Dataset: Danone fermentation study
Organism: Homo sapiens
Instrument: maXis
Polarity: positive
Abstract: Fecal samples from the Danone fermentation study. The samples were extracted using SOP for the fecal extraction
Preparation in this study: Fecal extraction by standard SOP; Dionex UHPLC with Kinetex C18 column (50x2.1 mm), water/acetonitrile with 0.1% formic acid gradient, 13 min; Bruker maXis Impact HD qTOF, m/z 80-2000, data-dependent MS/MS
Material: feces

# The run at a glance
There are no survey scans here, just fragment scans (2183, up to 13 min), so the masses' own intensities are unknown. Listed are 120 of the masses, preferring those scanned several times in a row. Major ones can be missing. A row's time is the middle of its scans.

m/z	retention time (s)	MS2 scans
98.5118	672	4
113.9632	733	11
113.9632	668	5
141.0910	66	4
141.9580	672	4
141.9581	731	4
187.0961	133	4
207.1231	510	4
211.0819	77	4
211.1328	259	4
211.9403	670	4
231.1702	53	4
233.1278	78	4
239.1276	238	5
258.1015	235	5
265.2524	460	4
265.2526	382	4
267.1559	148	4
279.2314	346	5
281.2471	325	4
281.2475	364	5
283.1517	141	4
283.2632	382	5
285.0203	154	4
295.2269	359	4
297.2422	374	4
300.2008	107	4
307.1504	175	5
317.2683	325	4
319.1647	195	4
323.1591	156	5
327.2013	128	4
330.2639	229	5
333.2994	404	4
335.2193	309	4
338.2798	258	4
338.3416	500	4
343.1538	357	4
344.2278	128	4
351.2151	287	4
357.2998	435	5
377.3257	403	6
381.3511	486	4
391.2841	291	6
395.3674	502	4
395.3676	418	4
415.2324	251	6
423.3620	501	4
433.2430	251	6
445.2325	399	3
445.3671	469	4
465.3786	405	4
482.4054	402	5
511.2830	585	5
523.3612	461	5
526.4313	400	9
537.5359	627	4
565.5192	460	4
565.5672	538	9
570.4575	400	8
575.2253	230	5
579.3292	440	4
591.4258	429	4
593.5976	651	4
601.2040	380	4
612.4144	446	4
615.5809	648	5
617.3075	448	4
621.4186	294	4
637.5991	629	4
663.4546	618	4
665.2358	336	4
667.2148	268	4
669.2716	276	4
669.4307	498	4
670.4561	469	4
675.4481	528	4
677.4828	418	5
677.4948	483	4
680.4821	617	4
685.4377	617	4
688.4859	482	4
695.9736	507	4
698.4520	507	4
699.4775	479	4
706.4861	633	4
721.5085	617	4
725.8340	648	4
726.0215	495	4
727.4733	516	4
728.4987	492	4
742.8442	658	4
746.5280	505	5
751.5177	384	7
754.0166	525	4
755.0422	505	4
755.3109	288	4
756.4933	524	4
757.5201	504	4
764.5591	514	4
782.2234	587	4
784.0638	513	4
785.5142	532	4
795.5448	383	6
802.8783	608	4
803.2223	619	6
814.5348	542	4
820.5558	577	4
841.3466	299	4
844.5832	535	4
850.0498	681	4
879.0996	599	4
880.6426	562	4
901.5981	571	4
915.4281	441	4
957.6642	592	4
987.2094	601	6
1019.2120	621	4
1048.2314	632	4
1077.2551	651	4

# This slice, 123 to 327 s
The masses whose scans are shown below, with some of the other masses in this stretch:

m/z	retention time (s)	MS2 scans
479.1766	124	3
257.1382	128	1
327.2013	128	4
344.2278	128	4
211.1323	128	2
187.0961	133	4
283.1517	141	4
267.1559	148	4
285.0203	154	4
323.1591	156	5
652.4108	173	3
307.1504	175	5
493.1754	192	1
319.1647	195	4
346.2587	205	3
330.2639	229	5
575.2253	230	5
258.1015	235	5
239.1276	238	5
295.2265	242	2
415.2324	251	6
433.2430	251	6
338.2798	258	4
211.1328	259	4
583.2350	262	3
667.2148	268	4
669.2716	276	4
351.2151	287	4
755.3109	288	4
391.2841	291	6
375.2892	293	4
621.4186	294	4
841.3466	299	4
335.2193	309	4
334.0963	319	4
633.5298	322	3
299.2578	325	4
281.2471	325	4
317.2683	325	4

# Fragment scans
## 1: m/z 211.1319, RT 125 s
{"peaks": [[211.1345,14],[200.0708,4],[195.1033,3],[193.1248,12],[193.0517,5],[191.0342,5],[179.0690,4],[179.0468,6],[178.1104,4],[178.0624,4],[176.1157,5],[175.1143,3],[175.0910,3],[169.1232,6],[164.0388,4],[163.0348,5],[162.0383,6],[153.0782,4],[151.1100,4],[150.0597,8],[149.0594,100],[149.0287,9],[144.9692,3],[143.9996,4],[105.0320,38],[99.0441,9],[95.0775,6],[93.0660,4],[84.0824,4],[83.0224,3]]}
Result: Ion C12H19O3+, likely [M+H]+ of C12H18O3; structure open. A better scan would help confirm this.
Peaks: 99.0441 C5H7O2+; 149.0594 C9H9O2+; 211.1345 C12H19O3+ (precursor)
Chance of each structure for C12H18O3 [M+H]+: CC(=O)C=CC1C2(C)CC(O)CC1(C)O2 10%; other 90%

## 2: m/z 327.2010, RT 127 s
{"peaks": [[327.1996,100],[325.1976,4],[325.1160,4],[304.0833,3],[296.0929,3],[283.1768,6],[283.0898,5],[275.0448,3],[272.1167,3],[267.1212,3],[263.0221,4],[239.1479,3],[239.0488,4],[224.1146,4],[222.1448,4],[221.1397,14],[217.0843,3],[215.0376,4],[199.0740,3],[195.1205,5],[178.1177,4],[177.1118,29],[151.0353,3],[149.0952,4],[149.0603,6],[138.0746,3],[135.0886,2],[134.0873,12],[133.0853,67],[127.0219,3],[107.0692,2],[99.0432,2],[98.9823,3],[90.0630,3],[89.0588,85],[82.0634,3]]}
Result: [M+H]+ of C14H30O8, probably heptaethylene glycol, OCCOCCOCCOCCOCCOCCOCCO. A better scan would help confirm this.
Peaks: 89.0588 C4H9O2+ (*CCOCCO); 133.0853 C6H13O3+ (*CCOCCOCCO); 149.0603 C9H9O2+; 149.0952 C10H13O+; 177.1118 C8H17O4+ (*CCOCCOCCOCCO); 327.1996 C14H31O8+ (precursor)
Chance of each structure for C14H30O8 [M+H]+: heptaethylene glycol, OCCOCCOCCOCCOCCOCCOCCO 72%; other 28%

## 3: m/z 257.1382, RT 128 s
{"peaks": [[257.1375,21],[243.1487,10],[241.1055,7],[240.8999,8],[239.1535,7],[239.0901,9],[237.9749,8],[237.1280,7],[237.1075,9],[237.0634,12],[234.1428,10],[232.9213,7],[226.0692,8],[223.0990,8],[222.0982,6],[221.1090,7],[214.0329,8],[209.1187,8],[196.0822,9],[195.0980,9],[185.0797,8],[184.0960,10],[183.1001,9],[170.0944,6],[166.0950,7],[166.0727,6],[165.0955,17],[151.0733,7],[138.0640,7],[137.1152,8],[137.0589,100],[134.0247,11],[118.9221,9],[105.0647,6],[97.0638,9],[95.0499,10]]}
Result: Best ion formula, uncertain: C13H21O5+.
Peaks: 95.0499 C6H7O+; 97.0638 C6H9O+; 137.0589 C8H9O2+; 185.0797 C9H13O4+ (C4H8O lost); 257.1375 C13H21O5+ (precursor)
Chance of each structure for C13H20O5 [M+H]+: 2-[4-(3-Hydroxypropyl)-2-methoxyphenoxy]-1,3-propanediol, COc1cc(CCCO)ccc1OC(CO)CO 5%; diethyl 2-(oxiran-2-ylmethyl)-2-prop-2-enylpropanedioate, C=CCC(CC1CO1)(C(=O)OCC)C(=O)OCC (in silico) 5%; diethyl 2-(2-oxocyclohexyl)propanedioate, CCOC(=O)C(C(=O)OCC)C1CCCCC1=O 3%; other 87%

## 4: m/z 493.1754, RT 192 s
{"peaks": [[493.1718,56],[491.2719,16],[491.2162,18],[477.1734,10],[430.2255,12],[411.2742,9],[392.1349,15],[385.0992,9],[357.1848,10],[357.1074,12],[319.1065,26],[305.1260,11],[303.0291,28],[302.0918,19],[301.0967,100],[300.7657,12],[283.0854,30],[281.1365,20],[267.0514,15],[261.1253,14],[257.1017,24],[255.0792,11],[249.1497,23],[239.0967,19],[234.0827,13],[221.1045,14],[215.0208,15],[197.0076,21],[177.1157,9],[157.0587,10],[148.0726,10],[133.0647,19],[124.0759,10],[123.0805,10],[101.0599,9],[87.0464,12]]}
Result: Small ions: 124.0759 C7H10NO+, 123.0805 C8H11O+, 101.0599 C5H9O2+.

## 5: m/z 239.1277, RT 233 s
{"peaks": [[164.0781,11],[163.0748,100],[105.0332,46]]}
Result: Ion C13H19O4+, likely [M+H]+ of C13H18O4; structure open.
Peaks: 105.0332 C7H5O+; 163.0748 C10H11O2+ (C3H8O2 lost)
Chance of each structure for C13H18O4 [M+H]+: 1-(2-hydroxypropoxy)propan-2-yl benzoate, CC(O)COCC(C)OC(=O)c1ccccc1 19%; 1-(1-hydroxypropan-2-yloxy)propan-2-yl benzoate, CC(CO)OCC(C)OC(=O)c1ccccc1 9%; 2-(2-hydroxypropoxy)propyl benzoate, CC(O)COC(C)COC(=O)c1ccccc1 8%; 3-(3-hydroxypropoxy)propyl benzoate, O=C(OCCCOCCCO)c1ccccc1 6%; 2-(1-hydroxypropan-2-yloxy)propyl benzoate, CC(CO)OC(C)COC(=O)c1ccccc1 4%; other 54%

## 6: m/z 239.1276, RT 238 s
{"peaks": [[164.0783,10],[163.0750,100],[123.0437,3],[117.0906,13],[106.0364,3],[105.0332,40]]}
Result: Ion C13H19O4+, likely [M+H]+ of C13H18O4; structure open. Likely class: Benzene and substituted derivatives.
Peaks: 105.0332 C7H5O+; 117.0906 C6H13O2+; 163.0750 C10H11O2+ (C3H8O2 lost)

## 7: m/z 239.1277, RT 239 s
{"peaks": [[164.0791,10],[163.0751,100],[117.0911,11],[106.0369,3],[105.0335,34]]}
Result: Ion C13H19O4+, likely [M+H]+ of C13H18O4; structure open. Likely class: Benzene and substituted derivatives.
Peaks: 105.0335 C7H5O+; 117.0911 C6H13O2+; 163.0751 C10H11O2+ (C3H8O2 lost)

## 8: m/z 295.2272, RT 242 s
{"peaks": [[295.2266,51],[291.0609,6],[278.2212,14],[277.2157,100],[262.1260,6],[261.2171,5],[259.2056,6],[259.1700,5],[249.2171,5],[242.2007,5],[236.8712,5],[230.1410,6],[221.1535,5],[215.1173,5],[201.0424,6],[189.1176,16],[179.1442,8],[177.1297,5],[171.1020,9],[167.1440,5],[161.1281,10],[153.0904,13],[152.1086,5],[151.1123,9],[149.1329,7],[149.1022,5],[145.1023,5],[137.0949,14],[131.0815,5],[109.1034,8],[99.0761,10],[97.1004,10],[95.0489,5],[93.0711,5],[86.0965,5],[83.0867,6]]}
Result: Ion formula C18H31O3+; adduct and structure open.
Peaks: 95.0489 C6H7O+; 97.1004 C7H13+; 137.0949 C9H13O+; 149.1329 C11H17+; 151.1123 C10H15O+; 153.0904 C9H13O2+; 171.1020 C9H15O3+; 221.1535 C14H21O2+ (C4H10O lost); 259.2056 C18H27O+ (2 H2O lost); 277.2157 C18H29O2+ (H2O lost); 295.2266 C18H31O3+ (precursor)

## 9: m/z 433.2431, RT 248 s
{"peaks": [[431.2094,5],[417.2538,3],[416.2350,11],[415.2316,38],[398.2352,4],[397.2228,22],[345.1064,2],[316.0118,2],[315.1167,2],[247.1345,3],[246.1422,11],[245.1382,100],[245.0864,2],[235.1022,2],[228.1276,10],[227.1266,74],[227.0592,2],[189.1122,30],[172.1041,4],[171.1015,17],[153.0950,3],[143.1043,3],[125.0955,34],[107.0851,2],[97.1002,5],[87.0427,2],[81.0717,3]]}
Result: Best ion formula, uncertain: C21H37O9+.
Peaks: 97.1002 C7H13+; 125.0955 C8H13O+; 171.1015 C9H15O3+; 189.1122 C9H17O4+; 227.1266 C12H19O4+; 245.1382 C12H21O5+; 397.2228 C21H33O7+ (2 H2O lost); 415.2316 C21H35O8+ (H2O lost)

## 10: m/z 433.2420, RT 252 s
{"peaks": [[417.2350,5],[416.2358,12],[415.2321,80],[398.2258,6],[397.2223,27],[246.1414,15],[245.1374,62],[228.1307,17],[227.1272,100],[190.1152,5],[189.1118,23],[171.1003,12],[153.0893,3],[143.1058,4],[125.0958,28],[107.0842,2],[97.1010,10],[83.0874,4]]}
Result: Best ion formula, uncertain: C21H37O9+.
Peaks: 97.1010 C7H13+; 125.0958 C8H13O+; 143.1058 C8H15O2+; 171.1003 C9H15O3+; 189.1118 C9H17O4+; 227.1272 C12H19O4+; 245.1374 C12H21O5+; 397.2223 C21H33O7+ (2 H2O lost); 415.2321 C21H35O8+ (H2O lost)

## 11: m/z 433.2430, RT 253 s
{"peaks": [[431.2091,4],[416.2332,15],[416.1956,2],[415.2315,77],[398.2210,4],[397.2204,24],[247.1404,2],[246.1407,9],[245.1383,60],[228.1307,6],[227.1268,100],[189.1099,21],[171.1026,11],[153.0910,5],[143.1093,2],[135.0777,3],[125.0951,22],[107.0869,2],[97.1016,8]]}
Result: Best ion formula, uncertain: C21H37O9+.
Peaks: 97.1016 C7H13+; 125.0951 C8H13O+; 153.0910 C9H13O2+; 227.1268 C12H19O4+; 245.1383 C12H21O5+; 397.2204 C21H33O7+ (2 H2O lost); 415.2315 C21H35O8+ (H2O lost)

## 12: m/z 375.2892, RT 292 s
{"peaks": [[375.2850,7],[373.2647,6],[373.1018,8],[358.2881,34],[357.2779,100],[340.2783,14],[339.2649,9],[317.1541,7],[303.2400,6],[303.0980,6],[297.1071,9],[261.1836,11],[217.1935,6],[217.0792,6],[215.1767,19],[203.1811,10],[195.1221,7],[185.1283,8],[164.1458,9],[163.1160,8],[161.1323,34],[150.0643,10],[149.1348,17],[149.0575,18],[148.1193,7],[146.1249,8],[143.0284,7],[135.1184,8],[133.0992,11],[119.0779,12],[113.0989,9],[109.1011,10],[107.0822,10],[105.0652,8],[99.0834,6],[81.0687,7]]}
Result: Ion formula C24H39O3+; adduct and structure open.
Peaks: 109.1011 C8H13+; 161.1323 C12H17+; 261.1836 C17H25O2+; 357.2779 C24H37O2+ (H2O lost); 375.2850 C24H39O3+ (precursor)

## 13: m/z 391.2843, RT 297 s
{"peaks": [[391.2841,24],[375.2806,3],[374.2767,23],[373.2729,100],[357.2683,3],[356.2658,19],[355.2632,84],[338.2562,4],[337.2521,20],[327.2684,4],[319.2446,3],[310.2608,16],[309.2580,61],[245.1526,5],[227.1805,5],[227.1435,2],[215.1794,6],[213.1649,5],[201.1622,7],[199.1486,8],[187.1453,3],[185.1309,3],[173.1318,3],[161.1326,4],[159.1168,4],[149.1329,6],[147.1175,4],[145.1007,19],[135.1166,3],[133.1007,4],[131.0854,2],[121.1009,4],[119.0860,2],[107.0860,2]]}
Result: [M+H]+, C24H38O4, CC(CCC(=O)O)C1CCC2C3CCC4CC(O)CCC4(C)C3CC(=O)C12C, 12-Ketolithocholic acid [level 2] A positional isomer or stereoisomer could give the same spectrum.
Peaks: 145.1007 C11H13+; 149.1329 C11H17+; 161.1326 C12H17+; 199.1486 C15H19+; 215.1794 C16H23+; 245.1526 C16H21O2+; 309.2580 C23H33+; 327.2684 C23H35O+ (CH2O2 + H2O lost); 337.2521 C24H33O+ (3 H2O lost); 355.2632 C24H35O2+ (2 H2O lost); 373.2729 C24H37O3+ (H2O lost); 391.2841 C24H39O4+ (precursor)

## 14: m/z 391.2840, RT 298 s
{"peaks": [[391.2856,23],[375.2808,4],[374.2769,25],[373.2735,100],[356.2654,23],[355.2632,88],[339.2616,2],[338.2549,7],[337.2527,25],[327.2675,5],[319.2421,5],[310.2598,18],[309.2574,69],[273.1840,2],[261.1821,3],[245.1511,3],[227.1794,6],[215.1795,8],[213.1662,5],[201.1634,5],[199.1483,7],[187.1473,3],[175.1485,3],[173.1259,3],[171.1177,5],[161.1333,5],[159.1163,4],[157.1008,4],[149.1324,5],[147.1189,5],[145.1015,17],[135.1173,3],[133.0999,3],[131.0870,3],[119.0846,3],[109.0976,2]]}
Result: Putatively 12-Ketolithocholic acid (C24H38O4, [M+H]+): C12CCC3C(CC(=O)C4(C)C(C(C)CCC(=O)O)CCC34)C1(C)CCC(O)C2.
Peaks: 145.1015 C11H13+; 149.1324 C11H17+; 199.1483 C15H19+; 201.1634 C15H21+; 215.1795 C16H23+; 227.1794 C17H23+; 309.2574 C23H33+; 319.2421 C24H31+; 327.2675 C23H35O+ (CH2O2 + H2O lost); 337.2527 C24H33O+ (3 H2O lost); 355.2632 C24H35O2+ (2 H2O lost); 373.2735 C24H37O3+ (H2O lost); 391.2856 C24H39O4+ (precursor)

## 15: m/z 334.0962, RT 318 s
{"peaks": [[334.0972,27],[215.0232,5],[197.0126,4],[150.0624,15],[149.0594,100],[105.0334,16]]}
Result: Precursor ion composition C14H16N5O3S+; no structure assigned.
Peaks: 105.0334 C7H5O+; 149.0594 C9H9O2+; 215.0232 C6H7N4O3S+; 334.0972 C14H16N5O3S+ (precursor)

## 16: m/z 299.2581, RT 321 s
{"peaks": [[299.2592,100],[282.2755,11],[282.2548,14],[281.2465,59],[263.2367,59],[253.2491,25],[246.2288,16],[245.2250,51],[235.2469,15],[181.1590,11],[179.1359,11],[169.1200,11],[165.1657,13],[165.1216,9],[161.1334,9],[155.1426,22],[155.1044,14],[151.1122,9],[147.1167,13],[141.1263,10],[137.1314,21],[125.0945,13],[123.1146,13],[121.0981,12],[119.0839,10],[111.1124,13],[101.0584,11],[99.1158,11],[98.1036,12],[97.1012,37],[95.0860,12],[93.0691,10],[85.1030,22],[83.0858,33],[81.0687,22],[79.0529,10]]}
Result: Ion formula C18H35O3+; adduct and structure open.
Peaks: 81.0687 C6H9+; 83.0858 C6H11+; 93.0691 C7H9+; 95.0860 C7H11+; 97.1012 C7H13+; 99.1158 C7H15+; 137.1314 C10H17+; 141.1263 C9H17O+; 147.1167 C11H15+; 151.1122 C10H15O+; 155.1426 C10H19O+; 181.1590 C12H21O+; 245.2250 C18H29+ (3 H2O lost); 263.2367 C18H31O+ (2 H2O lost); 281.2465 C18H33O2+ (H2O lost); 299.2592 C18H35O3+ (precursor)

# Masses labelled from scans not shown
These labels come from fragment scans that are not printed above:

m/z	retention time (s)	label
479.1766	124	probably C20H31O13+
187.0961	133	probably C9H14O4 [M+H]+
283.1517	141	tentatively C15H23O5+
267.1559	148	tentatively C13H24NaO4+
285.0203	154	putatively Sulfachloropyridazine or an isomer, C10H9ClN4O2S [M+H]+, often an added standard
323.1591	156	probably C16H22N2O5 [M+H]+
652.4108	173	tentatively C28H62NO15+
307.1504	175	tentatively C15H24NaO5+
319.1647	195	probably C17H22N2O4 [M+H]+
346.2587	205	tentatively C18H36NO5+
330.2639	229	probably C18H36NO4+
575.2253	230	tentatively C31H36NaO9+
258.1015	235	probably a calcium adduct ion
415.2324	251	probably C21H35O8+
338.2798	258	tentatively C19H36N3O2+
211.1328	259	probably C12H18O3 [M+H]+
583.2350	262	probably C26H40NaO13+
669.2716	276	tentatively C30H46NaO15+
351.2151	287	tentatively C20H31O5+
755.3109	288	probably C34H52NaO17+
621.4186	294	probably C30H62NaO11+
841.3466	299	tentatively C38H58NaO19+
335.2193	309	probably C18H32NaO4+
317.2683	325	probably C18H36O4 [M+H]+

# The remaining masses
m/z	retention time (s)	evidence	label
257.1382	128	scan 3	tentatively C13H21O5+
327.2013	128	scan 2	likely heptaethylene glycol, C14H30O8 [M+H]+, usually a lab contaminant
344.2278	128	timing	probably [M+NH4]+ of the molecule that gives 327.2013 (likely heptaethylene glycol), usually a lab contaminant
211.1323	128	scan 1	probably C12H18O3 [M+H]+
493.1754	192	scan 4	no label
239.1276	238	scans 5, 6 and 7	probably C13H18O4 [M+H]+
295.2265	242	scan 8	C18H31O3+
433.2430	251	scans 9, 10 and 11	tentatively C21H37O9+
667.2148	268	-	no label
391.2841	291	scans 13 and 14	putatively 12-Ketolithocholic acid, C24H38O4 [M+H]+
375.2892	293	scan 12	C24H39O3+
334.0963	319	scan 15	C14H16N5O3S+
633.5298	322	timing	probably [2M+H]+ of the molecule that gives 317.2683 (C18H36O4)
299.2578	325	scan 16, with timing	probably [M+H-H2O]+ of the molecule that gives 317.2683 (C18H36O4)
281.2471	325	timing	probably [M+H-2H2O]+ of the molecule that gives 317.2683 (C18H36O4)

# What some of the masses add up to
- At 128 s, 2 masses probably come from one molecule, likely heptaethylene glycol (C14H30O8), usually a lab contaminant: 327.2013 [M+H]+ and 344.2278 [M+NH4]+.
- At 325 s, 4 masses probably come from one molecule, C18H36O4: 317.2683 [M+H]+, 299.2578 [M+H-H2O]+, 281.2471 [M+H-2H2O]+ and 633.5298 [2M+H]+.